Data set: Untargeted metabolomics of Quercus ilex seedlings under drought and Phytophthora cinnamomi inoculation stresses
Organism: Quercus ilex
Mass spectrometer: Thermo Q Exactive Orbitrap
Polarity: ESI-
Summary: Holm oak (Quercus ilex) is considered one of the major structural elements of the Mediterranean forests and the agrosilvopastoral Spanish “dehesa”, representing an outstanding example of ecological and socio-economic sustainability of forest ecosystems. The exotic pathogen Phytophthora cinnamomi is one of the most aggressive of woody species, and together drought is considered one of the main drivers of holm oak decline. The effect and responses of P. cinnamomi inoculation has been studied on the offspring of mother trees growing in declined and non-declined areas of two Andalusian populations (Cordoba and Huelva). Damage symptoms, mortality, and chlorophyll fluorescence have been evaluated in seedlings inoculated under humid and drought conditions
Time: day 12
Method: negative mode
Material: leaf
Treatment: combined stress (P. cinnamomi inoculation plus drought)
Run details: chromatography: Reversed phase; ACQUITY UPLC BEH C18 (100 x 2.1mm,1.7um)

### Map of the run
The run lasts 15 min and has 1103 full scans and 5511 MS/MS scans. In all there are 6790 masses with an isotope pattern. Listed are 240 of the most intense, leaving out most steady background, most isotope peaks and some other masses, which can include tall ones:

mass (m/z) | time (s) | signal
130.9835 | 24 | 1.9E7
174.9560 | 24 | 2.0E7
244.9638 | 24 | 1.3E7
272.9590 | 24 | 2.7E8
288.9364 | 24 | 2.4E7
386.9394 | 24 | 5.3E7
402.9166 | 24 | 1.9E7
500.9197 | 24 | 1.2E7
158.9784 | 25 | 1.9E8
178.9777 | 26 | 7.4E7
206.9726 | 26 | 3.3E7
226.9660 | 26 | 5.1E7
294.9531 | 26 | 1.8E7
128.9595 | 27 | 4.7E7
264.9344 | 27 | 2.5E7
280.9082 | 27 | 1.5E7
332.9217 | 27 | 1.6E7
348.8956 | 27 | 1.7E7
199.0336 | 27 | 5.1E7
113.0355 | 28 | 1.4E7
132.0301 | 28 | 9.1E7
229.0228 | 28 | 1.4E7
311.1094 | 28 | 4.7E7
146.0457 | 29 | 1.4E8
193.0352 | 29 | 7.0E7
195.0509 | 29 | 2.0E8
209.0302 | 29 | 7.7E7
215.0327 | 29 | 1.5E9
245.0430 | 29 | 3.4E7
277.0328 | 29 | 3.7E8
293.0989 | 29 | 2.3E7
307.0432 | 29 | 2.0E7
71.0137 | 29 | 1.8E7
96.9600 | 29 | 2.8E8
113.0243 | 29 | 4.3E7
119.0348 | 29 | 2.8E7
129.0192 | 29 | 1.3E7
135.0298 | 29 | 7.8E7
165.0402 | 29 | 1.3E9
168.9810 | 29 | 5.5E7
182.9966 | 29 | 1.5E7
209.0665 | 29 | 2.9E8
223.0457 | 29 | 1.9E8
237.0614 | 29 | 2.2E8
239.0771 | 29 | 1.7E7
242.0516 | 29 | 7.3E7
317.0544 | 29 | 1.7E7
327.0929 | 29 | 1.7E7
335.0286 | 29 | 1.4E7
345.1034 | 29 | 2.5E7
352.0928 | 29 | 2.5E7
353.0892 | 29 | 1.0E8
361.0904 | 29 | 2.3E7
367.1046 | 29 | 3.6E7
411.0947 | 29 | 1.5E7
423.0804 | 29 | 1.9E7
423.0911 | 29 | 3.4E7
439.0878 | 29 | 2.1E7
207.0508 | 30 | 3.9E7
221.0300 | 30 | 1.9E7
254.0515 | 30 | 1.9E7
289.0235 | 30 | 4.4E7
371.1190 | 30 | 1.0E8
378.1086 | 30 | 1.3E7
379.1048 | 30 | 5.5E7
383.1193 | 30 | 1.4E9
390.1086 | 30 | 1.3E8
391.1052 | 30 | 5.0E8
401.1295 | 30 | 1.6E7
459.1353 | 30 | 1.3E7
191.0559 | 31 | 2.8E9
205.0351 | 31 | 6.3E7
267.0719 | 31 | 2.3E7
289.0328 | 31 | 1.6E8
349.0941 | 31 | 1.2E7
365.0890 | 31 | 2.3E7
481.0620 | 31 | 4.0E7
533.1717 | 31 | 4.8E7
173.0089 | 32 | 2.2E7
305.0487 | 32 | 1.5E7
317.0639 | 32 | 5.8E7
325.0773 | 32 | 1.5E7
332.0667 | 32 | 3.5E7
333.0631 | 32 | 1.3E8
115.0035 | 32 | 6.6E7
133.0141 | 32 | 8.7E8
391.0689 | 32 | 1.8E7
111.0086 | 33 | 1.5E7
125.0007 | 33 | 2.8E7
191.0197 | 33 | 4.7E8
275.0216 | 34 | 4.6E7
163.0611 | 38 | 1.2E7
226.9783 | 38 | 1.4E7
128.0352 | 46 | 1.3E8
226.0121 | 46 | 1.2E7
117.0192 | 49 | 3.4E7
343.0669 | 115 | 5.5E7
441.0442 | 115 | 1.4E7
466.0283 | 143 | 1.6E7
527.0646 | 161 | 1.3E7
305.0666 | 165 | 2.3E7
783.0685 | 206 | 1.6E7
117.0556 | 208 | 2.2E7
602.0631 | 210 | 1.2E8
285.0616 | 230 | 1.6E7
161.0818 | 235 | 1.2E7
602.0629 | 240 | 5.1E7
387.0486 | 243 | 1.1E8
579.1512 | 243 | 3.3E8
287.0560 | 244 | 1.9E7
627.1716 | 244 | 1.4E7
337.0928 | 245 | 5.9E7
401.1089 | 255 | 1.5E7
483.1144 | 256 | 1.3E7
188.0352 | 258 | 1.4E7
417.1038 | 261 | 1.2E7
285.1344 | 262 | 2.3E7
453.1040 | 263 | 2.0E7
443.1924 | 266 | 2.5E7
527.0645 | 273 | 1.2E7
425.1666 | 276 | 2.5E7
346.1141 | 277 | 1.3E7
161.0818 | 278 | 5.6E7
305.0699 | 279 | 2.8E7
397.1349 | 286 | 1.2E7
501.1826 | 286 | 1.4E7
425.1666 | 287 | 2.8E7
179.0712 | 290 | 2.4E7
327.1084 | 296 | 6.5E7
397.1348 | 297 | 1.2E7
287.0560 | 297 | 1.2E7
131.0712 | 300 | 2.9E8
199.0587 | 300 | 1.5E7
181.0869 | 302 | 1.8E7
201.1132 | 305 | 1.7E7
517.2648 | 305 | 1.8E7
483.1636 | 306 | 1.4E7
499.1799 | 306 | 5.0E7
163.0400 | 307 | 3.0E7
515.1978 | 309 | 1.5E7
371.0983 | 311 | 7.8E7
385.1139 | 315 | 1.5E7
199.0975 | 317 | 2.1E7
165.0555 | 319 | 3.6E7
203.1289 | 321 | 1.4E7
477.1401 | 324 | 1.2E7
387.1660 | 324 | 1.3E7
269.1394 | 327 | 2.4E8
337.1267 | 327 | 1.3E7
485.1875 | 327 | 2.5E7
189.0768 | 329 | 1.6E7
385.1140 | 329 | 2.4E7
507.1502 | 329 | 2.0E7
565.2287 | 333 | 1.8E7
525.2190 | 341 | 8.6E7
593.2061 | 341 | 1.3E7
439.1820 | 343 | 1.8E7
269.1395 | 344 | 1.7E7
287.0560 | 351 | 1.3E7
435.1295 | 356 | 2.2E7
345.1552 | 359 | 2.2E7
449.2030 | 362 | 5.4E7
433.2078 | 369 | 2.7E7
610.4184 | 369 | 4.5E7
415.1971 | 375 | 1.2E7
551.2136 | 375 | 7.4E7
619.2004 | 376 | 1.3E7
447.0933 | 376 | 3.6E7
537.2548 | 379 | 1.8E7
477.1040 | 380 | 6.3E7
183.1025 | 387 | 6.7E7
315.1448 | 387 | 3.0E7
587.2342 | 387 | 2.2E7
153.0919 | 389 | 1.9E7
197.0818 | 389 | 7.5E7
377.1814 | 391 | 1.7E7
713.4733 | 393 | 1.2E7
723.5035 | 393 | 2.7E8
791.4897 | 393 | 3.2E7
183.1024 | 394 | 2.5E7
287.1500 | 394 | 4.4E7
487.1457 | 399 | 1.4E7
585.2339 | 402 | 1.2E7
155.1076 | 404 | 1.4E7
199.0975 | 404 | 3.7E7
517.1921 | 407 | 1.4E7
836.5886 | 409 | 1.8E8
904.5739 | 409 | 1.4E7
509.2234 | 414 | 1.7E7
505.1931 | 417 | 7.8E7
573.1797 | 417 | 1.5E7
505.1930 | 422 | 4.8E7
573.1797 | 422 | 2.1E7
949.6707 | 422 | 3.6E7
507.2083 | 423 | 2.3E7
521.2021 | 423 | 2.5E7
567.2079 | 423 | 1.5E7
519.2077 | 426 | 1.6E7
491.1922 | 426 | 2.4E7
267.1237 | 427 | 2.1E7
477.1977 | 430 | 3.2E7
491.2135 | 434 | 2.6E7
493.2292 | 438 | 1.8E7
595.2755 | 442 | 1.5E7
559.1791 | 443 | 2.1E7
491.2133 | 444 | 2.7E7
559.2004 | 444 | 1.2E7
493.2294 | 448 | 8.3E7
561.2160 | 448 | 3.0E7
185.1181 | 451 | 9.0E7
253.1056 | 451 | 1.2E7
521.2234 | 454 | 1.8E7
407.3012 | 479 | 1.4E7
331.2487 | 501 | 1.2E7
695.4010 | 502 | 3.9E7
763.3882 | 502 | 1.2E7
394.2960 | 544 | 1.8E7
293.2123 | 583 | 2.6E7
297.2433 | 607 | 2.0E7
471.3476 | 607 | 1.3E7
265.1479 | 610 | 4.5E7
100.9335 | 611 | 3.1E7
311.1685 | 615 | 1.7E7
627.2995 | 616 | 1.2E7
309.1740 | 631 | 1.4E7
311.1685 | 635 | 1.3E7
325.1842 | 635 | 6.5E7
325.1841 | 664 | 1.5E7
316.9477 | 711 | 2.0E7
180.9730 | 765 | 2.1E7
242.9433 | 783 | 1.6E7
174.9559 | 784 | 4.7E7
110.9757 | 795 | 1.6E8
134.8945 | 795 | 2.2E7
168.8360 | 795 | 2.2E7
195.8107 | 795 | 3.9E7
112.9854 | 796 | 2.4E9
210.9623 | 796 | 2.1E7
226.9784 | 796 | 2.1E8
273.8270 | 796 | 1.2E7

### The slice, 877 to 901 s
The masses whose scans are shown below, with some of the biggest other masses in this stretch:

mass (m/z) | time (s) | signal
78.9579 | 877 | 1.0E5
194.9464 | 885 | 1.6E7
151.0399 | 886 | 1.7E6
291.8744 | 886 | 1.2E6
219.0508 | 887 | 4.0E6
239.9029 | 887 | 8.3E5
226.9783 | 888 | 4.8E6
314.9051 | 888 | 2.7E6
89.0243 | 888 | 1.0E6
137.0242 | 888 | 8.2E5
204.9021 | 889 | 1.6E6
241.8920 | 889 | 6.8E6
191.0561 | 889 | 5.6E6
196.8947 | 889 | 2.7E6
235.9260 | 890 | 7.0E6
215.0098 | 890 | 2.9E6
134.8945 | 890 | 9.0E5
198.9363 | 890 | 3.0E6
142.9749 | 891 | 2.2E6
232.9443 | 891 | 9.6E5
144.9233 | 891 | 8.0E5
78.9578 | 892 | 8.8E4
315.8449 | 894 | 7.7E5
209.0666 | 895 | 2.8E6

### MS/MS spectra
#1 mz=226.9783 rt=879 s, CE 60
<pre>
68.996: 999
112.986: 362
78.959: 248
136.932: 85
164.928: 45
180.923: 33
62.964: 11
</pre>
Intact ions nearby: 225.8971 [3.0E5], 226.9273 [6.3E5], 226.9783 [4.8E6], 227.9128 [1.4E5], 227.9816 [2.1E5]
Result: Composition C4HF6O4-; not identified further. Likely class: Carboxylic acids and derivatives.
Annotated peaks: 68.996 CF3-; 112.986 C2F3O2-

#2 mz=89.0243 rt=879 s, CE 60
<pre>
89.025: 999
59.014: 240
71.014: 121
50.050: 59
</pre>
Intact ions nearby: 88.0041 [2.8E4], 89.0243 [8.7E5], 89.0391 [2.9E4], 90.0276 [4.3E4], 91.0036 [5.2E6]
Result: Composition C3H5O3-; not identified further. Possibly formed in the source.
Annotated peaks: 59.014 C2H3O2- (CH2O lost); 71.014 C3H3O2- (H2O lost); 89.025 C3H5O3- (precursor)

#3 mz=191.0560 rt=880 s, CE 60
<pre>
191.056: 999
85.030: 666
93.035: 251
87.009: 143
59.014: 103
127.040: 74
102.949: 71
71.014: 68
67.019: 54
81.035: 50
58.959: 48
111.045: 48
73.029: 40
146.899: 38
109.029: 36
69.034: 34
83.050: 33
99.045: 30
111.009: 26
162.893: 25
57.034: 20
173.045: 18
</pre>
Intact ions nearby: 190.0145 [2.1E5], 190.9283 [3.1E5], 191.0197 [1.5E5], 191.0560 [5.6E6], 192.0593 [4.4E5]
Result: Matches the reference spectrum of Quinic acid. Formula C7H12O6, ion [M-H]-, structure O=C(O)C1(O)CC(O)C(O)C(O)C1. Belongs to Organic oxygen compounds / Organooxygen compounds.
Annotated peaks: 57.034 C3H5O-; 59.014 C2H3O2- acetate or sugar cross-ring ion; 67.019 C4H3O-; 69.034 C4H5O-; 71.014 C3H3O2-; 73.029 C3H5O2-; 81.035 C5H5O-; 83.050 C5H7O-; 85.030 C4H5O2-; 87.009 C3H3O3-; 93.035 C6H5O-; 99.045 C5H7O2- (C2H4O4 lost); 109.029 C6H5O2-; 111.045 C6H7O2- (CH4O4 lost); 127.040 C6H7O3- (CH2O2 + H2O lost); 173.045 C7H9O5- (H2O lost); 191.056 C7H11O6- (precursor)

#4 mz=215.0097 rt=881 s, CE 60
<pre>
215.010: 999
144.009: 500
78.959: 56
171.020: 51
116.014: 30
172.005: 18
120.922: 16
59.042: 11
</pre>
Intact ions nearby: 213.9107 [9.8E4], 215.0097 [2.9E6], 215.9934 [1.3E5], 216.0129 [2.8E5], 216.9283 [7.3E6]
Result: Ion C10H3N2O4-, likely [M-H]- of C10H4N2O4; structure open.
Chance of each structure for C10H4N2O4 [M-H]-: pyrrolo[3,4-f]isoindole-1,3,5,7-tetrone, O=c1[nH]c(=O)c2cc3c(=O)[nH]c(=O)c3cc12 0.49; pyrrolo[3,4-e]isoindole-1,3,6,8-tetrone, O=c1[nH]c(=O)c2c1ccc1c(=O)[nH]c(=O)c12 0.11; 3,5-diiminofuro[3,4-f][2]benzofuran-1,7-dione, N=c1oc(=O)c2cc3c(=O)oc(=N)c3cc12 0.04; something else 0.36

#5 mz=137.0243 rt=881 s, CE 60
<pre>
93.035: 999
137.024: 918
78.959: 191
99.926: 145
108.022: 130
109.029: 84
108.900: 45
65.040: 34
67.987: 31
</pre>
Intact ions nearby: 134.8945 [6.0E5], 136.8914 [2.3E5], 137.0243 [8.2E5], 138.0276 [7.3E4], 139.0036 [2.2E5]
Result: Composition C7H5O3-; not identified further. Likely class: Benzene and substituted derivatives.
Annotated peaks: 93.035 C6H5O- (CO2 lost); 108.022 C6H4O2-•; 109.029 C6H5O2- (CO lost); 137.024 C7H5O3- (precursor)

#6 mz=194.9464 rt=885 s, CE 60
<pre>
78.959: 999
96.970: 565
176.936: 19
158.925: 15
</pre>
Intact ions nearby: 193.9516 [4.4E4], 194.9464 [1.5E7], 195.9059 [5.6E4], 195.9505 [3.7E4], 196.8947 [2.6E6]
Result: Likely inorganic or metal-containing ion.

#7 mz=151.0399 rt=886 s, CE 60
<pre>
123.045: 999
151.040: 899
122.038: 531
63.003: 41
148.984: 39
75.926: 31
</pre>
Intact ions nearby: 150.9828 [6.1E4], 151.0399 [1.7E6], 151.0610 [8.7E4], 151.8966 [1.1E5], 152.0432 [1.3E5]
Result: Composition C8H7O3-; not identified further.
Annotated peaks: 122.038 C7H6O2-•; 123.045 C7H7O2- (CO lost); 151.040 C8H7O3- (precursor)

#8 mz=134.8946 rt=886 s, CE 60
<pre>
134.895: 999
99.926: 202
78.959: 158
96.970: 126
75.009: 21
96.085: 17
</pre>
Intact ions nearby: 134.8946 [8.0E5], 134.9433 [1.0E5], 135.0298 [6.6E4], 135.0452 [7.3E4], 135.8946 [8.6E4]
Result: Likely inorganic or metal-containing ion.

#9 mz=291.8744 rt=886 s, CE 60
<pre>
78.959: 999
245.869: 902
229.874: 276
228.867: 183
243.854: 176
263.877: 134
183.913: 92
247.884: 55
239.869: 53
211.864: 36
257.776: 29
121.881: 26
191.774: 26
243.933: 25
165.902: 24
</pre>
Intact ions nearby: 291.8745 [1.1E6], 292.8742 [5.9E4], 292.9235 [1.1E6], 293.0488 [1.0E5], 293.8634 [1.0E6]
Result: Likely inorganic or metal-containing ion.

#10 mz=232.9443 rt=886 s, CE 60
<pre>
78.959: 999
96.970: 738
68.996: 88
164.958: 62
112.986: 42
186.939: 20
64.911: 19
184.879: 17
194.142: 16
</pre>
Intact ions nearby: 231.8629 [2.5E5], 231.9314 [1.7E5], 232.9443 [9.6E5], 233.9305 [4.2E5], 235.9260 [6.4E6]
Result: Likely inorganic or metal-containing ion.

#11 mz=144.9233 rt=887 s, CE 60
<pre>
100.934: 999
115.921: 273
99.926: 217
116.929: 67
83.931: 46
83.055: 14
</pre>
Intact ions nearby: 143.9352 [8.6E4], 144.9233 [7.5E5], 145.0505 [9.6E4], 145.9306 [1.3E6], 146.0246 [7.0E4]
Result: Likely inorganic or metal-containing ion.

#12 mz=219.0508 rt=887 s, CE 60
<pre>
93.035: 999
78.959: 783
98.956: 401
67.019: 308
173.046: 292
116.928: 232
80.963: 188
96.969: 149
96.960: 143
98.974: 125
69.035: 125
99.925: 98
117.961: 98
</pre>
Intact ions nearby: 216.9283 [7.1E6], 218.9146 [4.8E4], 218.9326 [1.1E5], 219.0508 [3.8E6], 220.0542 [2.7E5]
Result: Composition C8H11O7-; not identified further. Some main peaks are unassigned, so the spectrum may be mixed.

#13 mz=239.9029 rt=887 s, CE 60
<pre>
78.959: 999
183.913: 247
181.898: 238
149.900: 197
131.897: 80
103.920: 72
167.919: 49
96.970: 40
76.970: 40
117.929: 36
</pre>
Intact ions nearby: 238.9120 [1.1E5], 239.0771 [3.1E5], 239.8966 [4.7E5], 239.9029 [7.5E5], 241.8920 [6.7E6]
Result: Likely inorganic or metal-containing ion.

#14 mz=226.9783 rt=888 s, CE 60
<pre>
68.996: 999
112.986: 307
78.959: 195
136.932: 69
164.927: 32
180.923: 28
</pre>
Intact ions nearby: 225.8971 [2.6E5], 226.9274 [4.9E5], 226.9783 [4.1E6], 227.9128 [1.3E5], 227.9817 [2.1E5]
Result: Composition C4HF6O4-; not identified further. Likely class: Carboxylic acids and derivatives.
Annotated peaks: 68.996 CF3-; 112.986 C2F3O2-

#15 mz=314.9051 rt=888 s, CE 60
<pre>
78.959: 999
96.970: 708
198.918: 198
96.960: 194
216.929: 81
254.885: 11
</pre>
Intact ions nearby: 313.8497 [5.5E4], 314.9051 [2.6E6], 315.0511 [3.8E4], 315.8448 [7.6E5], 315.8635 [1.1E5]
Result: Likely inorganic or metal-containing ion.

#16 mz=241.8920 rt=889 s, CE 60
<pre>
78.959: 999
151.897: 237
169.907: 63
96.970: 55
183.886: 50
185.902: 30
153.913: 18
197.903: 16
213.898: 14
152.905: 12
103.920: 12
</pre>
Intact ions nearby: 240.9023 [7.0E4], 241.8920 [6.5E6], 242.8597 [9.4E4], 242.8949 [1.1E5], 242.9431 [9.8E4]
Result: Likely inorganic or metal-containing ion.

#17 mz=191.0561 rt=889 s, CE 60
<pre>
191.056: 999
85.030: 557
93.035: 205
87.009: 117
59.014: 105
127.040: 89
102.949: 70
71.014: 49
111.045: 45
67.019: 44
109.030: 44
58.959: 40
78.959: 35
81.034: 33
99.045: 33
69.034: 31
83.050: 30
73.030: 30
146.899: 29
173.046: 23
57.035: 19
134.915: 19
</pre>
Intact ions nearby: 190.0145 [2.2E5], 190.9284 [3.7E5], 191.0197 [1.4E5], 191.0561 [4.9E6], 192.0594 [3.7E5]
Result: Putatively Quinic acid (C7H12O6, [M-H]-): O=C(O)C1(O)CC(O)C(O)C(O)C1. Compound class: Organic oxygen compounds > Organooxygen compounds.
Annotated peaks: 57.035 C3H5O-; 59.014 C2H3O2- acetate or sugar cross-ring ion; 67.019 C4H3O-; 69.034 C4H5O-; 71.014 C3H3O2-; 73.030 C3H5O2-; 81.034 C5H5O-; 83.050 C5H7O-; 85.030 C4H5O2-; 87.009 C3H3O3-; 93.035 C6H5O-; 99.045 C5H7O2- (C2H4O4 lost); 109.030 C6H5O2-; 111.045 C6H7O2- (CH4O4 lost); 127.040 C6H7O3- (CH2O2 + H2O lost); 173.046 C7H9O5- (H2O lost); 191.056 C7H11O6- (precursor)

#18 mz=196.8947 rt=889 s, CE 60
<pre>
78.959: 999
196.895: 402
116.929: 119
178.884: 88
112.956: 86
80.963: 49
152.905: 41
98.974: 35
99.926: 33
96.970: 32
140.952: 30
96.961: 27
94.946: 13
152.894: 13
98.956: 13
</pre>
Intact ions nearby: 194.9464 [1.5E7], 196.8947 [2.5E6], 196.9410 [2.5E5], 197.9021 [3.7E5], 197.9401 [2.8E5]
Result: Likely inorganic or metal-containing ion.

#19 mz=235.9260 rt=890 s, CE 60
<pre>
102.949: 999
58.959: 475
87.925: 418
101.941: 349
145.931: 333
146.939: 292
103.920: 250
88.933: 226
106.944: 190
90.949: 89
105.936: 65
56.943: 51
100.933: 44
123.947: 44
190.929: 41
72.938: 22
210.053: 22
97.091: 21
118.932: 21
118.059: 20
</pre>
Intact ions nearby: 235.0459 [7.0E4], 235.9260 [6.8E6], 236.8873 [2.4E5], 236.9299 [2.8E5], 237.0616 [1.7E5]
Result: Likely inorganic or metal-containing ion.

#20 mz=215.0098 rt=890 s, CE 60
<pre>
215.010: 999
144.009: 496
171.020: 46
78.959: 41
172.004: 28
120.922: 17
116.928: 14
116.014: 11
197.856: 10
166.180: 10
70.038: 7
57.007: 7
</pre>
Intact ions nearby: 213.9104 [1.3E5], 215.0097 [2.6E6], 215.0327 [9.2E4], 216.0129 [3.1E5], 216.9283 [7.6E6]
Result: Ion C10H3N2O4-, likely [M-H]- of C10H4N2O4; structure open.
Chance of each structure for C10H4N2O4 [M-H]-: pyrrolo[3,4-f]isoindole-1,3,5,7-tetrone, O=c1[nH]c(=O)c2cc3c(=O)[nH]c(=O)c3cc12 0.49; pyrrolo[3,4-e]isoindole-1,3,6,8-tetrone, O=c1[nH]c(=O)c2c1ccc1c(=O)[nH]c(=O)c12 0.11; 3,5-diiminofuro[3,4-f][2]benzofuran-1,7-dione, N=c1oc(=O)c2cc3c(=O)oc(=N)c3cc12 0.04; something else 0.36

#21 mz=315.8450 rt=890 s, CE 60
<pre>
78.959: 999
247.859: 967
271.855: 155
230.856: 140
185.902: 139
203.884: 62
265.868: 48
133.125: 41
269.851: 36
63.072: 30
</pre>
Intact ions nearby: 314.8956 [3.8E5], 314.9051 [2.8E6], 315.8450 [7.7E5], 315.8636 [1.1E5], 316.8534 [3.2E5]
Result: Likely inorganic or metal-containing ion.

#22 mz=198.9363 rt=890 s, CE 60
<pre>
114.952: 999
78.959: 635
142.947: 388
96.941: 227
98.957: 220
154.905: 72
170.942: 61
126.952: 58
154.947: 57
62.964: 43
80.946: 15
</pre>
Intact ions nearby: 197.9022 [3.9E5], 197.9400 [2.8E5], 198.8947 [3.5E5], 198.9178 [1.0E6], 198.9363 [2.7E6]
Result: Likely inorganic or metal-containing ion.

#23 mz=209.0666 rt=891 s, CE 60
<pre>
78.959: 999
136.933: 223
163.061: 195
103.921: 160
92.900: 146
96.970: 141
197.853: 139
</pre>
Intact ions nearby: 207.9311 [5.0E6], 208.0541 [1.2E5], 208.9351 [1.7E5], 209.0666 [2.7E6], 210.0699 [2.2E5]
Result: Composition C7H13O7-; not identified further. Some main peaks are unassigned, so the spectrum may be mixed.

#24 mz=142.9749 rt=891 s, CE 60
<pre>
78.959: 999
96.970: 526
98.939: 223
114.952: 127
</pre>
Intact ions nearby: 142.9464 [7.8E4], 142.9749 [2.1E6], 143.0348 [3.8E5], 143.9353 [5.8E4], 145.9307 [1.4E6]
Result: Tentative composition CH4O6P-.
Annotated peaks: 78.959 O3P- (CH2O2 + H2O lost); 96.970 H2O4P- (CH2O2 lost)

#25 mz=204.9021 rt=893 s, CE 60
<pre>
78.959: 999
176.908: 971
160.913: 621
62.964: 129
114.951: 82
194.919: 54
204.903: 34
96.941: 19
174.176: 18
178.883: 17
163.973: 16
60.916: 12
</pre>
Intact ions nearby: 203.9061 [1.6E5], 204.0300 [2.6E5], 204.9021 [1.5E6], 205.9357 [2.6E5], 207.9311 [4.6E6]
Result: Likely inorganic or metal-containing ion.

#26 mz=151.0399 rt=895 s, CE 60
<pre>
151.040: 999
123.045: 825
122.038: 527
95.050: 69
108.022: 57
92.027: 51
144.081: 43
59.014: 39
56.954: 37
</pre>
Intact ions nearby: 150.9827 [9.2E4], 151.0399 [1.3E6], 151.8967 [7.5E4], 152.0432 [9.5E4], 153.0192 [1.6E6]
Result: Composition C8H7O3-; not identified further.
Annotated peaks: 59.014 C2H3O2- (C6H4O lost); 95.050 C6H7O- (C2O2 lost); 122.038 C7H6O2-•; 123.045 C7H7O2- (CO lost); 151.040 C8H7O3- (precursor)

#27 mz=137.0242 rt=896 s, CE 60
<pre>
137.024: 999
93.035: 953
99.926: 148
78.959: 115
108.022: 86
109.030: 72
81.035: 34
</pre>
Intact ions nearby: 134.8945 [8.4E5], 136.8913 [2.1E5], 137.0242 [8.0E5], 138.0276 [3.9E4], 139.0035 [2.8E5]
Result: Composition C7H5O3-; not identified further. Likely class: Benzene and substituted derivatives.
Annotated peaks: 93.035 C6H5O- (CO2 lost); 109.030 C6H5O2- (CO lost); 137.024 C7H5O3- (precursor)

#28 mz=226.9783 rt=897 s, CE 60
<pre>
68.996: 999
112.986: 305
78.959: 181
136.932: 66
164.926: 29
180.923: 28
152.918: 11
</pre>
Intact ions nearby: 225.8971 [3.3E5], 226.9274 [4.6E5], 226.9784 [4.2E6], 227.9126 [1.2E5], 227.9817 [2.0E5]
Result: Composition C4HF6O4-; not identified further. Likely class: Carboxylic acids and derivatives.
Annotated peaks: 68.996 CF3-; 112.986 C2F3O2-

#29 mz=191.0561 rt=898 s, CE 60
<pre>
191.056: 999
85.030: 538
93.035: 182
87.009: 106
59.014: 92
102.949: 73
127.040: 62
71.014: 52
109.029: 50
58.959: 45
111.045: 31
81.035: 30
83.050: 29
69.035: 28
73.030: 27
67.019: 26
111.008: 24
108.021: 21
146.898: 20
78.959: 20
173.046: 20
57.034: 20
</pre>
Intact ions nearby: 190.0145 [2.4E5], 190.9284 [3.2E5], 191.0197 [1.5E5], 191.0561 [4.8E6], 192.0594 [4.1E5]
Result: Neutral formula C7H12O6 ([M-H]-); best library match Quinic acid, SMILES O=C(O)C1(O)CC(O)C(O)C(O)C1. A positional isomer or stereoisomer could give the same spectrum. Belongs to Organic oxygen compounds > Organooxygen compounds.
Annotated peaks: 57.034 C3H5O-; 59.014 C2H3O2- acetate or sugar cross-ring ion; 67.019 C4H3O-; 69.035 C4H5O-; 71.014 C3H3O2-; 73.030 C3H5O2-; 81.035 C5H5O-; 83.050 C5H7O-; 85.030 C4H5O2-; 87.009 C3H3O3-; 93.035 C6H5O-; 109.029 C6H5O2-; 111.045 C6H7O2- (CH4O4 lost); 127.040 C6H7O3- (CH2O2 + H2O lost); 173.046 C7H9O5- (H2O lost); 191.056 C7H11O6- (precursor)

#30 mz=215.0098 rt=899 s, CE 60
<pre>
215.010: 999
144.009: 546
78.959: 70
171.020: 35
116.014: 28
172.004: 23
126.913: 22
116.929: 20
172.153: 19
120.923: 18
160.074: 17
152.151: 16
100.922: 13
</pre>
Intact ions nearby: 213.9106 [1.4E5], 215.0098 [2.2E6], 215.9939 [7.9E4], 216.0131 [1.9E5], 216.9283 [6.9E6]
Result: Ion C10H3N2O4-, likely [M-H]- of C10H4N2O4; structure open.
Chance of each structure for C10H4N2O4 [M-H]-: pyrrolo[3,4-f]isoindole-1,3,5,7-tetrone, O=c1[nH]c(=O)c2cc3c(=O)[nH]c(=O)c3cc12 0.49; pyrrolo[3,4-e]isoindole-1,3,6,8-tetrone, O=c1[nH]c(=O)c2c1ccc1c(=O)[nH]c(=O)c12 0.11; 3,5-diiminofuro[3,4-f][2]benzofuran-1,7-dione, N=c1oc(=O)c2cc3c(=O)oc(=N)c3cc12 0.04; something else 0.36

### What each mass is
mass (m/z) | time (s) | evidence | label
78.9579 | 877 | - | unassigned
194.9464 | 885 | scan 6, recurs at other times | probably an inorganic or metal-containing ion (perhaps background, or a peak's tail)
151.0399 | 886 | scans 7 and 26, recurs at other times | C8H7O3- (perhaps background, or a peak's tail)
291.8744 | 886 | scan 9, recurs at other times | probably an inorganic or metal-containing ion (perhaps background, or a peak's tail)
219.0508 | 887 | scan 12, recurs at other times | probably C8H11O7- (the spectrum may be mixed) (perhaps background, or a peak's tail)
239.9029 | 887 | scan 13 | probably an inorganic or metal-containing ion
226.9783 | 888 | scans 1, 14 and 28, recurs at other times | C4HF6O4- (perhaps background, or a peak's tail)
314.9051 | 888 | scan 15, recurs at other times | probably an inorganic or metal-containing ion (perhaps background, or a peak's tail)
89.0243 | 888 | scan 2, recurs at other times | C3H5O3- (perhaps background, or a peak's tail)
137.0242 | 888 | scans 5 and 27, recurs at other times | C7H5O3- (perhaps background, or a peak's tail)
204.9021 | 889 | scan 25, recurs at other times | probably an inorganic or metal-containing ion (perhaps background, or a peak's tail)
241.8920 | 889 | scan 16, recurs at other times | probably an inorganic or metal-containing ion (perhaps background, or a peak's tail)
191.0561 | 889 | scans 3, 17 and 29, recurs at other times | putatively Quinic acid, C7H12O6 [M-H]- (perhaps background, or a peak's tail)
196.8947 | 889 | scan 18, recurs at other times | probably an inorganic or metal-containing ion (perhaps background, or a peak's tail)
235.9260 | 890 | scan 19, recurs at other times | probably an inorganic or metal-containing ion (perhaps background, or a peak's tail)
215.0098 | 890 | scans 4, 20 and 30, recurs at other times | probably C10H4N2O4 [M-H]- (perhaps background, or a peak's tail)
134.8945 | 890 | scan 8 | probably an inorganic or metal-containing ion
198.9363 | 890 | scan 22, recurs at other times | probably an inorganic or metal-containing ion (perhaps background, or a peak's tail)
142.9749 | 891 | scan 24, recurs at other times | tentatively CH4O6P- (perhaps background, or a peak's tail)
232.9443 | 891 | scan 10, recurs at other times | probably an inorganic or metal-containing ion (perhaps background, or a peak's tail)
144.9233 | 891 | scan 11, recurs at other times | probably an inorganic or metal-containing ion (perhaps background, or a peak's tail)
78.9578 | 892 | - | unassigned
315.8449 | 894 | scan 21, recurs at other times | probably an inorganic or metal-containing ion (perhaps background, or a peak's tail)
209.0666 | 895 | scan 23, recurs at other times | probably C7H13O7- (the spectrum may be mixed) (perhaps background, or a peak's tail)